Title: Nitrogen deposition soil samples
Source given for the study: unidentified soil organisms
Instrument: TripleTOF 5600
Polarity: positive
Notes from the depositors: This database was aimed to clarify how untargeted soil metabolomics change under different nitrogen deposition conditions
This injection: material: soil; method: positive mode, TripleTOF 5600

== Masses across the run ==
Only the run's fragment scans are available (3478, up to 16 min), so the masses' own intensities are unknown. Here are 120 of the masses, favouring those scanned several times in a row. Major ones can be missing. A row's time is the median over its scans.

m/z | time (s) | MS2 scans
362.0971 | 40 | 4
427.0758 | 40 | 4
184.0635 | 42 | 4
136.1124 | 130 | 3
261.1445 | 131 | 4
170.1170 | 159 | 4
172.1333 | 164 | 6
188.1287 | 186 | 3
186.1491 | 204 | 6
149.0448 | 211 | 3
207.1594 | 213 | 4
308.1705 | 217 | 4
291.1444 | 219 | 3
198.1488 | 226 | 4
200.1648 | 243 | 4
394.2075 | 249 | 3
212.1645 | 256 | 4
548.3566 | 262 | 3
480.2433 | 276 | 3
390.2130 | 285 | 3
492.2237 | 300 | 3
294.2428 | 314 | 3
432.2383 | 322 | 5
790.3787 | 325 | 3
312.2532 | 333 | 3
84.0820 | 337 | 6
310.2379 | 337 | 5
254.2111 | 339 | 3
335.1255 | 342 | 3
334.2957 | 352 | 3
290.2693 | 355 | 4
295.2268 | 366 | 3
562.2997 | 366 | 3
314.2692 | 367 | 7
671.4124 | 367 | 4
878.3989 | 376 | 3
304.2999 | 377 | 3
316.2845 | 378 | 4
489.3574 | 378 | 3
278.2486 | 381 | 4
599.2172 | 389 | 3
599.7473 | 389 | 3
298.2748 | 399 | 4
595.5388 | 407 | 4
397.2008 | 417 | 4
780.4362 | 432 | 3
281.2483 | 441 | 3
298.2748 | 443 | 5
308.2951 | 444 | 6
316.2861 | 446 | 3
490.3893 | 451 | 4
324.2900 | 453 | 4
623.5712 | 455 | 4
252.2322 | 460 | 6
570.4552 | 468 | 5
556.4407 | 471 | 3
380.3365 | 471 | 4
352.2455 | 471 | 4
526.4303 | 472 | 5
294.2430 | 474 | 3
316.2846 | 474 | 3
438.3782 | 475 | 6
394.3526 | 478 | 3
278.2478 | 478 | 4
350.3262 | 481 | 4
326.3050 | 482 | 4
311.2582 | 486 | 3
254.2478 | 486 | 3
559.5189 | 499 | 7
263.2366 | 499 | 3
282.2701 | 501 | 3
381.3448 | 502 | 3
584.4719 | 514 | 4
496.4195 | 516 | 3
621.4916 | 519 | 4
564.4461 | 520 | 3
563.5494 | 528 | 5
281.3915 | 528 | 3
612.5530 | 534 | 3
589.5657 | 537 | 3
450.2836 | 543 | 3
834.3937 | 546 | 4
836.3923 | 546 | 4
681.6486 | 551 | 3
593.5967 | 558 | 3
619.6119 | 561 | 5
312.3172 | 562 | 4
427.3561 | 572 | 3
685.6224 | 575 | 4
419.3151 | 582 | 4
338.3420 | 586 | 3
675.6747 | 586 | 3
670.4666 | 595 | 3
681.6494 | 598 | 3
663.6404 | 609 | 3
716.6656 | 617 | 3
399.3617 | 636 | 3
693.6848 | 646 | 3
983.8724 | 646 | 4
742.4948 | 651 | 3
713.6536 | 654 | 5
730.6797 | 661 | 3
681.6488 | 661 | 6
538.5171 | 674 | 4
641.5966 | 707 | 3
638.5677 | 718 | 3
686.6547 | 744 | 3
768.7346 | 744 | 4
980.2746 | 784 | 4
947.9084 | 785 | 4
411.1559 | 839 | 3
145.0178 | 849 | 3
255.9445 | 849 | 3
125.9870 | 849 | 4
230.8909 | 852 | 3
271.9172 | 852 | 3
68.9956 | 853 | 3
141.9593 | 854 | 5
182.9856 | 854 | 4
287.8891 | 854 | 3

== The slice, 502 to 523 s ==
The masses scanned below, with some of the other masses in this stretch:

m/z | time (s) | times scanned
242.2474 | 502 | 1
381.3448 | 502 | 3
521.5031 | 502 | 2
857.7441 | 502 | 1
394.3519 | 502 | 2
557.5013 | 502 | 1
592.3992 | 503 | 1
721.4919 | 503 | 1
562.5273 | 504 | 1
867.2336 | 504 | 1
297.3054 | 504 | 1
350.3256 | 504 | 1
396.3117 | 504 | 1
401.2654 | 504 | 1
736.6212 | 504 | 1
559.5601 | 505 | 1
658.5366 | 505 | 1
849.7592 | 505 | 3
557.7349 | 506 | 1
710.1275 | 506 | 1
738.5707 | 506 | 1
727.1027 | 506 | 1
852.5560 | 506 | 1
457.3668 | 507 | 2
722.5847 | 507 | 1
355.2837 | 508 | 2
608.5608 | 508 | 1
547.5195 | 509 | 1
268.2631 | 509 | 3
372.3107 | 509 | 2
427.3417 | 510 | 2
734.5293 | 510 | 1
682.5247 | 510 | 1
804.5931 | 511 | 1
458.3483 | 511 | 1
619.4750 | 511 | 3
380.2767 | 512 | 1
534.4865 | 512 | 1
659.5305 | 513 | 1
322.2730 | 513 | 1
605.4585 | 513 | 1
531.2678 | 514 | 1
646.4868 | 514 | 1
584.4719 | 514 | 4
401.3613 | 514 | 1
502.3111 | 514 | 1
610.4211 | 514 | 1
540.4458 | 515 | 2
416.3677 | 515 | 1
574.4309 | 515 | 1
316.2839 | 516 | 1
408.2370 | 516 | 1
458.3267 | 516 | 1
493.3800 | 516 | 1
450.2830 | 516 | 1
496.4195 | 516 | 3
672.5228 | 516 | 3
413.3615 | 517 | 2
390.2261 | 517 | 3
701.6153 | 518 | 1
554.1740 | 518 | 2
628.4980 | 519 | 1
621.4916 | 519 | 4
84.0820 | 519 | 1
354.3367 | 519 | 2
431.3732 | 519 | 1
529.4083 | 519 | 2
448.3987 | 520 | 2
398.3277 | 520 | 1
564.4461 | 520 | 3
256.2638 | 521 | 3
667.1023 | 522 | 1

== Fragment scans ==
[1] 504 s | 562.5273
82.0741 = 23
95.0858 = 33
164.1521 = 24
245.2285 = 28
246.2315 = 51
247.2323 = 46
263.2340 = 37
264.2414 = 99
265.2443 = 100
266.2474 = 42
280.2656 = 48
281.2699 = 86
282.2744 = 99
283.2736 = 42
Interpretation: Small ions: 95.0858 C7H11+. Formula: undetermined. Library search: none.

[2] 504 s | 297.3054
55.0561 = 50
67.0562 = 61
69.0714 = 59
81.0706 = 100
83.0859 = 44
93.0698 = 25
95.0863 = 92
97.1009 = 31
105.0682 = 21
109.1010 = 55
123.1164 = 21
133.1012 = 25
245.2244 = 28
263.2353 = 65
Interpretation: Small ions: 97.1009 C7H13+, 95.0863 C7H11+, 83.0859 C6H11+, 81.0706 C6H9+, 69.0714 C5H9+. Formula: undetermined. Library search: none.

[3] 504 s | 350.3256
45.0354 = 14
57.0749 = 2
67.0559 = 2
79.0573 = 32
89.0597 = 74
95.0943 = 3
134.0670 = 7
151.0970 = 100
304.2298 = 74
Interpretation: Likely formula C19H40O4 ([M+NH4]+, ion C19H44NO4+).
Chance of each structure for C19H40O4 [M+NH4]+:
2-[2-(2-tridecoxyethoxy)ethoxy]ethanol, CCCCCCCCCCCCCOCCOCCOCCO, p=46%
2-[2-[2-(11-methyldodecoxy)ethoxy]ethoxy]ethanol, CC(C)CCCCCCCCCCOCCOCCOCCO, p=4%
1-[2-[2-(2-pentoxyethoxy)ethoxy]ethoxy]octane, CCCCCCCCOCCOCCOCCOCCCCC, p=4%
not listed, p=46%
Fragment ions:
151.0970 = C6H15O4+

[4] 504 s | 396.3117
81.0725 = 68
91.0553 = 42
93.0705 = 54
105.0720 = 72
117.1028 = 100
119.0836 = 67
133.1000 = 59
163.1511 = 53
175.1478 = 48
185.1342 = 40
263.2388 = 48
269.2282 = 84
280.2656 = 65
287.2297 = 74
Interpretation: The ion is C23H42NO4+.
Fragment ions:
280.2656 = C18H34NO+
269.2282 = C20H29+
263.2388 = C18H31O+
185.1342 = C14H17+
175.1478 = C13H19+
133.1000 = C10H13+
93.0705 = C7H9+
91.0553 = C7H7+

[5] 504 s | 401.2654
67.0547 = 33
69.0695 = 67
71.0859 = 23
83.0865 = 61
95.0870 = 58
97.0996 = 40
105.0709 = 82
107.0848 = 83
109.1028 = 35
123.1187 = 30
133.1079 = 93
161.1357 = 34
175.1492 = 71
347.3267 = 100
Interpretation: The ion is C23H38NaO4+. Another ion of the same compound would help confirm this.
Fragment ions:
175.1492 = C13H19+
109.1028 = C8H13+
105.0709 = C8H9+
97.0996 = C7H13+
95.0870 = C7H11+
83.0865 = C6H11+
71.0859 = C5H11+
69.0695 = C5H9+
67.0547 = C5H7+

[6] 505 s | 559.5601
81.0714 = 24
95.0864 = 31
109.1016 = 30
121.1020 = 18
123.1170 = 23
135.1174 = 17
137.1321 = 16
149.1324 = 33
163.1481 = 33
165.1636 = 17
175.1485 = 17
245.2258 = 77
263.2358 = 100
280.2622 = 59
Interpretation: Small ions: 135.1174 C10H15+, 121.1020 C9H13+, 109.1016 C8H13+, 95.0864 C7H11+, 81.0714 C6H9+. Tentative formulas, best first: C37H71N2O+ 0.09. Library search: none.

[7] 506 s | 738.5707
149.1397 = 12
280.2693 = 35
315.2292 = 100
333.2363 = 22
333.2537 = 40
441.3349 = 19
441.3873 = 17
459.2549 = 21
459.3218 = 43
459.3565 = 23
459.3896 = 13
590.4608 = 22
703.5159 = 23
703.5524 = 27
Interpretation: Small ions: 149.1397 C5H17N4O+. Formula: undetermined. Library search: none.

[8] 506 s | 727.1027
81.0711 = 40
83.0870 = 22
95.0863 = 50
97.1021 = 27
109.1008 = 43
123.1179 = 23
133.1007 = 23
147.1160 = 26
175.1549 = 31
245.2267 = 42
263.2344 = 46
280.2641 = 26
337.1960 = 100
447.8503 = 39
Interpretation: Small ions: 123.1179 C9H15+, 97.1021 C7H13+, 95.0863 C7H11+, 83.0870 C6H11+, 81.0711 C6H9+. Formula: undetermined. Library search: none.

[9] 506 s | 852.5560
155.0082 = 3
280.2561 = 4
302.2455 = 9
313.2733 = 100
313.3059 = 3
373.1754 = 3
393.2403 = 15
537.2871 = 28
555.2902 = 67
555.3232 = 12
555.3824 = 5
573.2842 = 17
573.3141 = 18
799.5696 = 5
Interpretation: Best ion formula, uncertain: C43H83NO13P+.
Fragment ions:
555.3824 = C31H56O6P+
555.2902 = C25H48O11P+
313.2733 = C19H37O3+

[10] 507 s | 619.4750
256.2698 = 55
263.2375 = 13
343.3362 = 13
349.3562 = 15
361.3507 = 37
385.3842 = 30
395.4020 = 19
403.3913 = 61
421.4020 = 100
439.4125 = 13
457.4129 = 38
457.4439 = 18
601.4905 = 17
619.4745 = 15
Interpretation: The ion is C34H67O9+. This scan alone may not settle the call.

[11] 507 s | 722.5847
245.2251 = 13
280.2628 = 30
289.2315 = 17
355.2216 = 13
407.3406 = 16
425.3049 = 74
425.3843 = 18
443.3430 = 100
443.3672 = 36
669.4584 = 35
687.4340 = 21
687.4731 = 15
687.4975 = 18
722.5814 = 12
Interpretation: Tentative formulas, best first: C43H81NO5P+ 0.09. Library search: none.

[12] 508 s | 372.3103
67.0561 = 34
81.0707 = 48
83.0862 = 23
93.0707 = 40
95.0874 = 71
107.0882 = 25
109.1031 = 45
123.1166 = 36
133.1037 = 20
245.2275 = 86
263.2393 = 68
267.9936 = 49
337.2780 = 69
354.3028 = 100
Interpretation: The ion is C21H42NO4+.
Fragment ions:
354.3028 = C21H40NO3+ (loss of H2O)
263.2393 = C18H31O+
245.2275 = C18H29+
123.1166 = C9H15+
93.0707 = C7H9+
83.0862 = C6H11+
81.0707 = C6H9+

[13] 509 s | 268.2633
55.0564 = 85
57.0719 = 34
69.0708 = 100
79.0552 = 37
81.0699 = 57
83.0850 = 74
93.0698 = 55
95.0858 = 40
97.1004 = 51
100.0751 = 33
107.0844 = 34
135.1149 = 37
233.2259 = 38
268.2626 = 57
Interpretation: The ion is C17H34NO+. Likely class: Fatty Acyls.
Fragment ions:
268.2626 = C17H34NO+ (precursor)
233.2259 = C17H29+ (loss of H2O + NH3)
107.0844 = C8H11+
100.0751 = C5H10NO+
97.1004 = C7H13+
95.0858 = C7H11+
93.0698 = C7H9+
83.0850 = C6H11+
81.0699 = C6H9+
79.0552 = C6H7+
69.0708 = C5H9+

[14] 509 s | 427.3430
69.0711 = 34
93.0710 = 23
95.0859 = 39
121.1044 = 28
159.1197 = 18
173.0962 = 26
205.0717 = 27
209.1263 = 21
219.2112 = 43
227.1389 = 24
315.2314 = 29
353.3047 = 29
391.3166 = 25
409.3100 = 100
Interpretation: Best ion formula, uncertain: C25H47O5+. Another ion of the same compound would help confirm this.

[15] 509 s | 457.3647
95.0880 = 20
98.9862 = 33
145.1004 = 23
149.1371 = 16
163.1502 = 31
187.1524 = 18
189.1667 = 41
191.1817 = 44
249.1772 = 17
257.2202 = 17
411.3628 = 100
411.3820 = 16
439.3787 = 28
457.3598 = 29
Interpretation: The ion is C30H49O3+. Some main peaks are unassigned, so the spectrum may be mixed.

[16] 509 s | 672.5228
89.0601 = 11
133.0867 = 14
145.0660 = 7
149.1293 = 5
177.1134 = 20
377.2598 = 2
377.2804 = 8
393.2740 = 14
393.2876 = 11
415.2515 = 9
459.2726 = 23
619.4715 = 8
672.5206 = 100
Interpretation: Best ion formula, uncertain: C34H74NO11+. This scan alone may not settle the call.

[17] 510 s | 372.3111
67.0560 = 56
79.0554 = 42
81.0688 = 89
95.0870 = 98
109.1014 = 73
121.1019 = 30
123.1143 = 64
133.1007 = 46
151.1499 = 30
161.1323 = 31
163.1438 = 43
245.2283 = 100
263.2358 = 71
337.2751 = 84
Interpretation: The ion is C21H42NO4+.
Fragment ions:
337.2751 = C21H37O3+ (loss of H2O + NH3)
263.2358 = C18H31O+
245.2283 = C18H29+
161.1323 = C12H17+
151.1499 = C11H19+
133.1007 = C10H13+
121.1019 = C9H13+
109.1014 = C8H13+
95.0870 = C7H11+
81.0688 = C6H9+
79.0554 = C6H7+
67.0560 = C5H7+

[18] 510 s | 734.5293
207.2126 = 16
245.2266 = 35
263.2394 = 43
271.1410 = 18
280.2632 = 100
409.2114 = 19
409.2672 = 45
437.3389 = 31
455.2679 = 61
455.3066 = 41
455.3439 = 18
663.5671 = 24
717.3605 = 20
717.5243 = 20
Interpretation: Formula: undetermined. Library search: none.

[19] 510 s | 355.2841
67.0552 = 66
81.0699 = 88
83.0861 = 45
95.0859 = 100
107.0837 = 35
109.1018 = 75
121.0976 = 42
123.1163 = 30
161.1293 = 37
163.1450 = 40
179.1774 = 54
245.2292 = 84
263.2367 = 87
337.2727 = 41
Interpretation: Appears at about the same time as scan 3, and together they fit one molecule, C19H40O4, as [M+NH4]+ there and [M+Na]+ here. Without that clue: Tentative: MG 18:2 (C21H38O4, [M+H]+). Double-bond position and branching are not determined.
Fragment ions:
337.2727 = C21H37O3+ (loss of H2O)
263.2367 = C18H31O+ (loss of C3H8O3)
123.1163 = C9H15+
109.1018 = C8H13+
95.0859 = C7H11+
83.0861 = C6H11+
81.0699 = C6H9+

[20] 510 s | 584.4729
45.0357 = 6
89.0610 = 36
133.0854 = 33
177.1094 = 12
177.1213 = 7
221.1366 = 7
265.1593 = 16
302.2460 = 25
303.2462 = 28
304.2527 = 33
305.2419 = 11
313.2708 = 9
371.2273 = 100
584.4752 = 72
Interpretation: Best ion formula, uncertain: C30H66NO9+.
Fragment ions:
584.4752 = C30H66NO9+ (precursor)
371.2273 = C16H35O9+
313.2708 = C19H37O3+
302.2460 = C20H32NO+
221.1366 = C10H21O5+
133.0854 = C6H13O3+
89.0610 = C4H9O2+

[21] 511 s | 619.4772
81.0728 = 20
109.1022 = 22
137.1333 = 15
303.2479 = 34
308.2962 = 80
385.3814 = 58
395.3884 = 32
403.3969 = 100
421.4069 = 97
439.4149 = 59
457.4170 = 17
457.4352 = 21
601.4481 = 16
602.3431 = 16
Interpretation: Likely formula C34H66O9 ([M+H]+, ion C34H67O9+).

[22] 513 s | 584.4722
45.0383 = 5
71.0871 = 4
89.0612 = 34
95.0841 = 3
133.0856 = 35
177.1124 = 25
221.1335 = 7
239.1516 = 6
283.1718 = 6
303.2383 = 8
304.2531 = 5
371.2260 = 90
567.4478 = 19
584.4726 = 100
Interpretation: Likely formula C30H62O9 ([M+NH4]+, ion C30H66NO9+).
Chance of each structure for C30H62O9 [M+NH4]+:
CCCCCCCCCCCCCCOCCOCCOCCOCCOCCOCCOCCOCCO, p=43%
CCCCCCCCCCCCC(C)OCCOCCOCCOCCOCCOCCOCCOCCO (in silico), p=5%
not listed, p=52%
Fragment ions:
584.4726 = C30H66NO9+ (precursor)
567.4478 = C30H63O9+ (loss of NH3)
371.2260 = C16H35O9+
221.1335 = C17H17+
177.1124 = C8H17O4+
133.0856 = C6H13O3+
89.0612 = C4H9O2+
71.0871 = C5H11+

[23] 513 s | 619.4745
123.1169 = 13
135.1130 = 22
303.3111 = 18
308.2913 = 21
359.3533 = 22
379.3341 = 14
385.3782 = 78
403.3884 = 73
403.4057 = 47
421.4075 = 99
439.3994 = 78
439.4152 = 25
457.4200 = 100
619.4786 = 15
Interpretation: The ion is C34H67O9+. This scan alone may not settle the call. Some main peaks are unassigned, so the spectrum may be mixed.

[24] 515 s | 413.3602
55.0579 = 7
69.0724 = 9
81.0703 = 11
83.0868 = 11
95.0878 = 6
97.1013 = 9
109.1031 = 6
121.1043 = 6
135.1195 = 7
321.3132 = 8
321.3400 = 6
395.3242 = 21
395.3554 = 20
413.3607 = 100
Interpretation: Best ion formula, uncertain: C25H49O4+.

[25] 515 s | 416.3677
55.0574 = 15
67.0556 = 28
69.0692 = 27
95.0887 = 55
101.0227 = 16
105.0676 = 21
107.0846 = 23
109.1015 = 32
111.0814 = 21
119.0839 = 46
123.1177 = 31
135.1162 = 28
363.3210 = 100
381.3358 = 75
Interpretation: Small ions: 123.1177 C9H15+, 109.1015 C8H13+, 69.0692 C5H9+, 67.0556 C5H7+. Formula: undetermined. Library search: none.

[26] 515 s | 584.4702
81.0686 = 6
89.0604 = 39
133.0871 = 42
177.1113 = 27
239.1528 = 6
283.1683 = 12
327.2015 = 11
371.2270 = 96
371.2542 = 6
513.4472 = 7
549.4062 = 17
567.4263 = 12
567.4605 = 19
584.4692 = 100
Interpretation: Likely formula C30H62O9 ([M+NH4]+, ion C30H66NO9+).
Chance of each structure for C30H62O9 [M+NH4]+:
CCCCCCCCCCCCCCOCCOCCOCCOCCOCCOCCOCCOCCO, p=43%
CCCCCCCCCCCCC(C)OCCOCCOCCOCCOCCOCCOCCOCCO (in silico), p=5%
not listed, p=52%
Fragment ions:
584.4692 = C30H66NO9+ (precursor)
371.2270 = C16H35O9+
327.2015 = C14H31O8+
177.1113 = C8H17O4+
133.0871 = C6H13O3+
89.0604 = C4H9O2+
81.0686 = C6H9+

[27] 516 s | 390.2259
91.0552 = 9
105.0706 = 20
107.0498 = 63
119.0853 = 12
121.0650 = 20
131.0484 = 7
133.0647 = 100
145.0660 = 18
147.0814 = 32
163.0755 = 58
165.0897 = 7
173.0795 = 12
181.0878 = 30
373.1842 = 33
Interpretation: The ion is C22H32NO5+.
Fragment ions:
181.0878 = C10H13O3+
173.0795 = C8H13O4+
165.0897 = C10H13O2+
163.0755 = C10H11O2+
147.0814 = C10H11O+
145.0660 = C10H9O+
133.0647 = C9H9O+
131.0484 = C9H7O+
121.0650 = C8H9O+
119.0853 = C9H11+
107.0498 = C7H7O+
105.0706 = C8H9+
91.0552 = C7H7+

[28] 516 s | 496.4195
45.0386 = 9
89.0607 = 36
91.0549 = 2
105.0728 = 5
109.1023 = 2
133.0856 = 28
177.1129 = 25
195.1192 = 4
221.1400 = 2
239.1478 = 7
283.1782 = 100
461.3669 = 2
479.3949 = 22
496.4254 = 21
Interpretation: Likely formula C26H54O7 ([M+NH4]+, ion C26H58NO7+).
Fragment ions:
496.4254 = C26H58NO7+ (precursor)
479.3949 = C26H55O7+ (loss of NH3)
283.1782 = C12H27O7+
239.1478 = C10H23O6+

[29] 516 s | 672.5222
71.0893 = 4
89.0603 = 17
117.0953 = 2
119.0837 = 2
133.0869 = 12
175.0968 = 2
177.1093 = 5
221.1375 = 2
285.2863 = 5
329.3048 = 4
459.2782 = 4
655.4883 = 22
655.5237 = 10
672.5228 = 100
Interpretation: Best ion formula, uncertain: C34H74NO11+. This scan alone may not settle the call.

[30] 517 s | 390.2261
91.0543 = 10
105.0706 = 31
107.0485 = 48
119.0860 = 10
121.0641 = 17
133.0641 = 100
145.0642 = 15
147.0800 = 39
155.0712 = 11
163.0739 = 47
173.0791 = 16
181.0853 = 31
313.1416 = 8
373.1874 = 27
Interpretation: The ion is C22H32NO5+.
Fragment ions:
313.1416 = C19H21O4+
181.0853 = C10H13O3+
163.0739 = C10H11O2+
155.0712 = C8H11O3+
147.0800 = C10H11O+
145.0642 = C10H9O+
133.0641 = C9H9O+
121.0641 = C8H9O+
119.0860 = C9H11+
107.0485 = C7H7O+
105.0706 = C8H9+
91.0543 = C7H7+

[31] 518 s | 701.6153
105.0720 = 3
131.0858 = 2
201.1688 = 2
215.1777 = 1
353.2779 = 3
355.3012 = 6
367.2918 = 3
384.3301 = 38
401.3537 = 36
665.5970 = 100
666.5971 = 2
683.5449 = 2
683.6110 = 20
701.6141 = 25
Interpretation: Tentatively CCCCCCC(O)CCCCCCCCCCC(=O)NCc1cccc(CNC(=O)CCCCCCCCCCC(O)CCCCCC)c1 or a related isomer (C44H80N2O4, [M+H]+). Likely class: Fatty Acyls.
Fragment ions:
701.6141 = C44H81N2O4+ (precursor)
683.6110 = C44H79N2O3+ (loss of H2O)
665.5970 = C44H77N2O2+ (loss of 2 H2O)
401.3537 = C26H45N2O+
384.3301 = C26H42NO+
355.3012 = C25H39O+

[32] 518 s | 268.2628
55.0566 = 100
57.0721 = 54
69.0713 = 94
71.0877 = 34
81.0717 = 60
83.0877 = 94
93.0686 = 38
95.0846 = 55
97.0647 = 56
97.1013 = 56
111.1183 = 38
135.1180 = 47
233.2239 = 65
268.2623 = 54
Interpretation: The ion is C17H34NO+. This scan alone may not settle the call.

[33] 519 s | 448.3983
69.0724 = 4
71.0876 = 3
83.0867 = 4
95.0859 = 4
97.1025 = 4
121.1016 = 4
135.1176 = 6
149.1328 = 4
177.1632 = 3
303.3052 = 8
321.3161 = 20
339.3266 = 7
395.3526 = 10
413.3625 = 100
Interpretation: Tentatively the lipid MG 22:0;O (C25H50O5, [M+NH4]+).
Fragment ions:
413.3625 = C25H49O4+ (loss of H2O + NH3)
395.3526 = C25H47O3+ (loss of 2 H2O + NH3)
339.3266 = C22H43O2+
321.3161 = C22H41O+
303.3052 = C22H39+
135.1176 = C10H15+
97.1025 = C7H13+
95.0859 = C7H11+
83.0867 = C6H11+

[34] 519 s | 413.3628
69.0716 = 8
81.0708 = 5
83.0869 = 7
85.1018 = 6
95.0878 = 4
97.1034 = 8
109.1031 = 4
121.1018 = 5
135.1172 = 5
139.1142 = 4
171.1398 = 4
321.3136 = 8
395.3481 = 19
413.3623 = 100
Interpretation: Elutes with scan 33, and together they fit one molecule, C25H50O5, as [M+NH4]+ there and [M+H-H2O]+ here. The ion is then C25H49O4+.
Fragment ions:
413.3623 = C25H49O4+ (precursor)
395.3481 = C25H47O3+ (loss of H2O)
321.3136 = C22H41O+ (loss of C3H8O3)
171.1398 = C10H19O2+
135.1172 = C10H15+
121.1018 = C9H13+
85.1018 = C6H13+
83.0869 = C6H11+
81.0708 = C6H9+
69.0716 = C5H9+

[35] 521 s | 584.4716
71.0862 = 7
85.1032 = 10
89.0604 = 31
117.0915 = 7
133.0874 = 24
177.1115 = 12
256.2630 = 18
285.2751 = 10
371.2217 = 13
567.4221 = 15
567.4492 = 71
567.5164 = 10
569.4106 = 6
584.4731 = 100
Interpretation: Best ion formula, uncertain: C30H66NO9+.
Fragment ions:
584.4731 = C30H66NO9+ (precursor)
567.4492 = C30H63O9+ (loss of NH3)
256.2630 = C16H34NO+
177.1115 = C8H17O4+
133.0874 = C6H13O3+
117.0915 = C6H13O2+
89.0604 = C4H9O2+
71.0862 = C5H11+

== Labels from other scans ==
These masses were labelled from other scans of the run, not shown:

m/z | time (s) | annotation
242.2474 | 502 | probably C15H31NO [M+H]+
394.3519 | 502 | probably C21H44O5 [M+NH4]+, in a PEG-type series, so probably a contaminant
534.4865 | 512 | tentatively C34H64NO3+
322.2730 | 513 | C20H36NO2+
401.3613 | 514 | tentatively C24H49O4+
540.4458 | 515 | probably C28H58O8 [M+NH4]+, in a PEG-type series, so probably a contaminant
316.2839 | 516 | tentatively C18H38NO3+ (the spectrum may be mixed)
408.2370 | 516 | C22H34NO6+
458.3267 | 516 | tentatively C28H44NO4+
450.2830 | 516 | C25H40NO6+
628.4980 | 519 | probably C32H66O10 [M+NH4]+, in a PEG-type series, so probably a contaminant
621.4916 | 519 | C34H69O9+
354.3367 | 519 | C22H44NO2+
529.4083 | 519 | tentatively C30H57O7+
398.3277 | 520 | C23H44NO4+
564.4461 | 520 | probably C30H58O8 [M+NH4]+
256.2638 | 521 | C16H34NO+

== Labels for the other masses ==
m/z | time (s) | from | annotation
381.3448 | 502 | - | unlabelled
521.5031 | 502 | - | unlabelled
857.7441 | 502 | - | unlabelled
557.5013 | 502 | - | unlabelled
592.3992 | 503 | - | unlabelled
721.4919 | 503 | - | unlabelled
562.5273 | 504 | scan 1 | unlabelled
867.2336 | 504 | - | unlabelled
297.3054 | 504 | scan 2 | unlabelled
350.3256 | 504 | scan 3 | probably C19H40O4 [M+NH4]+, in a PEG-type series, so probably a contaminant
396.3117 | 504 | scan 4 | C23H42NO4+
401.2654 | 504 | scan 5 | probably C23H38NaO4+
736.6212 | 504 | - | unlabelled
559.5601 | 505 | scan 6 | unlabelled
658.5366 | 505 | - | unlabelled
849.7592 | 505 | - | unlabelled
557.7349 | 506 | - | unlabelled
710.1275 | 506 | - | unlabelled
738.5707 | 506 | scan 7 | unlabelled
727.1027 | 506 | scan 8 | unlabelled
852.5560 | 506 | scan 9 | tentatively C43H83NO13P+
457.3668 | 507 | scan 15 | probably C30H49O3+ (the spectrum may be mixed)
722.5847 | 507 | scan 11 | unlabelled
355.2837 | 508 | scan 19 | tentatively MG 18:2 or an isomer, C21H38O4 [M+H]+
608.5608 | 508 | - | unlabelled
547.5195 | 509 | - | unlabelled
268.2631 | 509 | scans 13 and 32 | C17H34NO+
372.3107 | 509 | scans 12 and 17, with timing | probably [M+NH4]+ of the molecule that gives 355.2837 (tentatively MG 18:2 or an isomer)
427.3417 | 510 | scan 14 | tentatively C25H47O5+
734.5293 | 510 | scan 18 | unlabelled
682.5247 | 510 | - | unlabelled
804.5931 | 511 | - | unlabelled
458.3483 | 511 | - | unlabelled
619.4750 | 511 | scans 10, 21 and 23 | probably C34H66O9 [M+H]+
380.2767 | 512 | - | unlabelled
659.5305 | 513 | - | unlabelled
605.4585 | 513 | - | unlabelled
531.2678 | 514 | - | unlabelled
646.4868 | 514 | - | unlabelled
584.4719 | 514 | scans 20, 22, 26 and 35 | probably C30H62O9 [M+NH4]+, in a PEG-type series, so probably a contaminant
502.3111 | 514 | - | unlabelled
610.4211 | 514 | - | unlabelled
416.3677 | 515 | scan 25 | unlabelled
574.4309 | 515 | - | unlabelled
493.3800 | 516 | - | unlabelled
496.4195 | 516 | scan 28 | probably C26H54O7 [M+NH4]+, in a PEG-type series, so probably a contaminant
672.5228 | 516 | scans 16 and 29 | tentatively C34H74NO11+, in a PEG-type series, so probably a contaminant
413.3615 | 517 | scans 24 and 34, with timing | probably [M+H-H2O]+ of the molecule that gives 448.3987 (tentatively MG 22:0;O)
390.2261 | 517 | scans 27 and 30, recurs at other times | C22H32NO5+ (perhaps background, or a peak's tail)
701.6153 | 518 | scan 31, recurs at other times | tentatively CCCCCCC(O)CCCCCCCCCCC(=O)NCc1cccc(CNC(=O)CCCCCCCCCCC(O)CCCCCC)c1 or an isomer, C44H80N2O4 [M+H]+, usually a lab contaminant (perhaps background, or a peak's tail)
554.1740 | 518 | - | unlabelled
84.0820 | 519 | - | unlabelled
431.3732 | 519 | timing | probably [M+H]+ of the molecule that gives 448.3987 (tentatively MG 22:0;O)
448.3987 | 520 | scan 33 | tentatively MG 22:0;O, C25H50O5 [M+NH4]+
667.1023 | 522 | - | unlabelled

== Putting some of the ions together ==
- At 508 s, 2 masses probably come from one molecule, tentatively MG 18:2 or an isomer (C21H38O4): 355.2837 [M+H]+ and 372.3107 [M+NH4]+.
- At 520 s, 3 masses probably come from one molecule, tentatively MG 22:0;O (C25H50O5): 448.3987 [M+NH4]+, 431.3732 [M+H]+ and 413.3615 [M+H-H2O]+.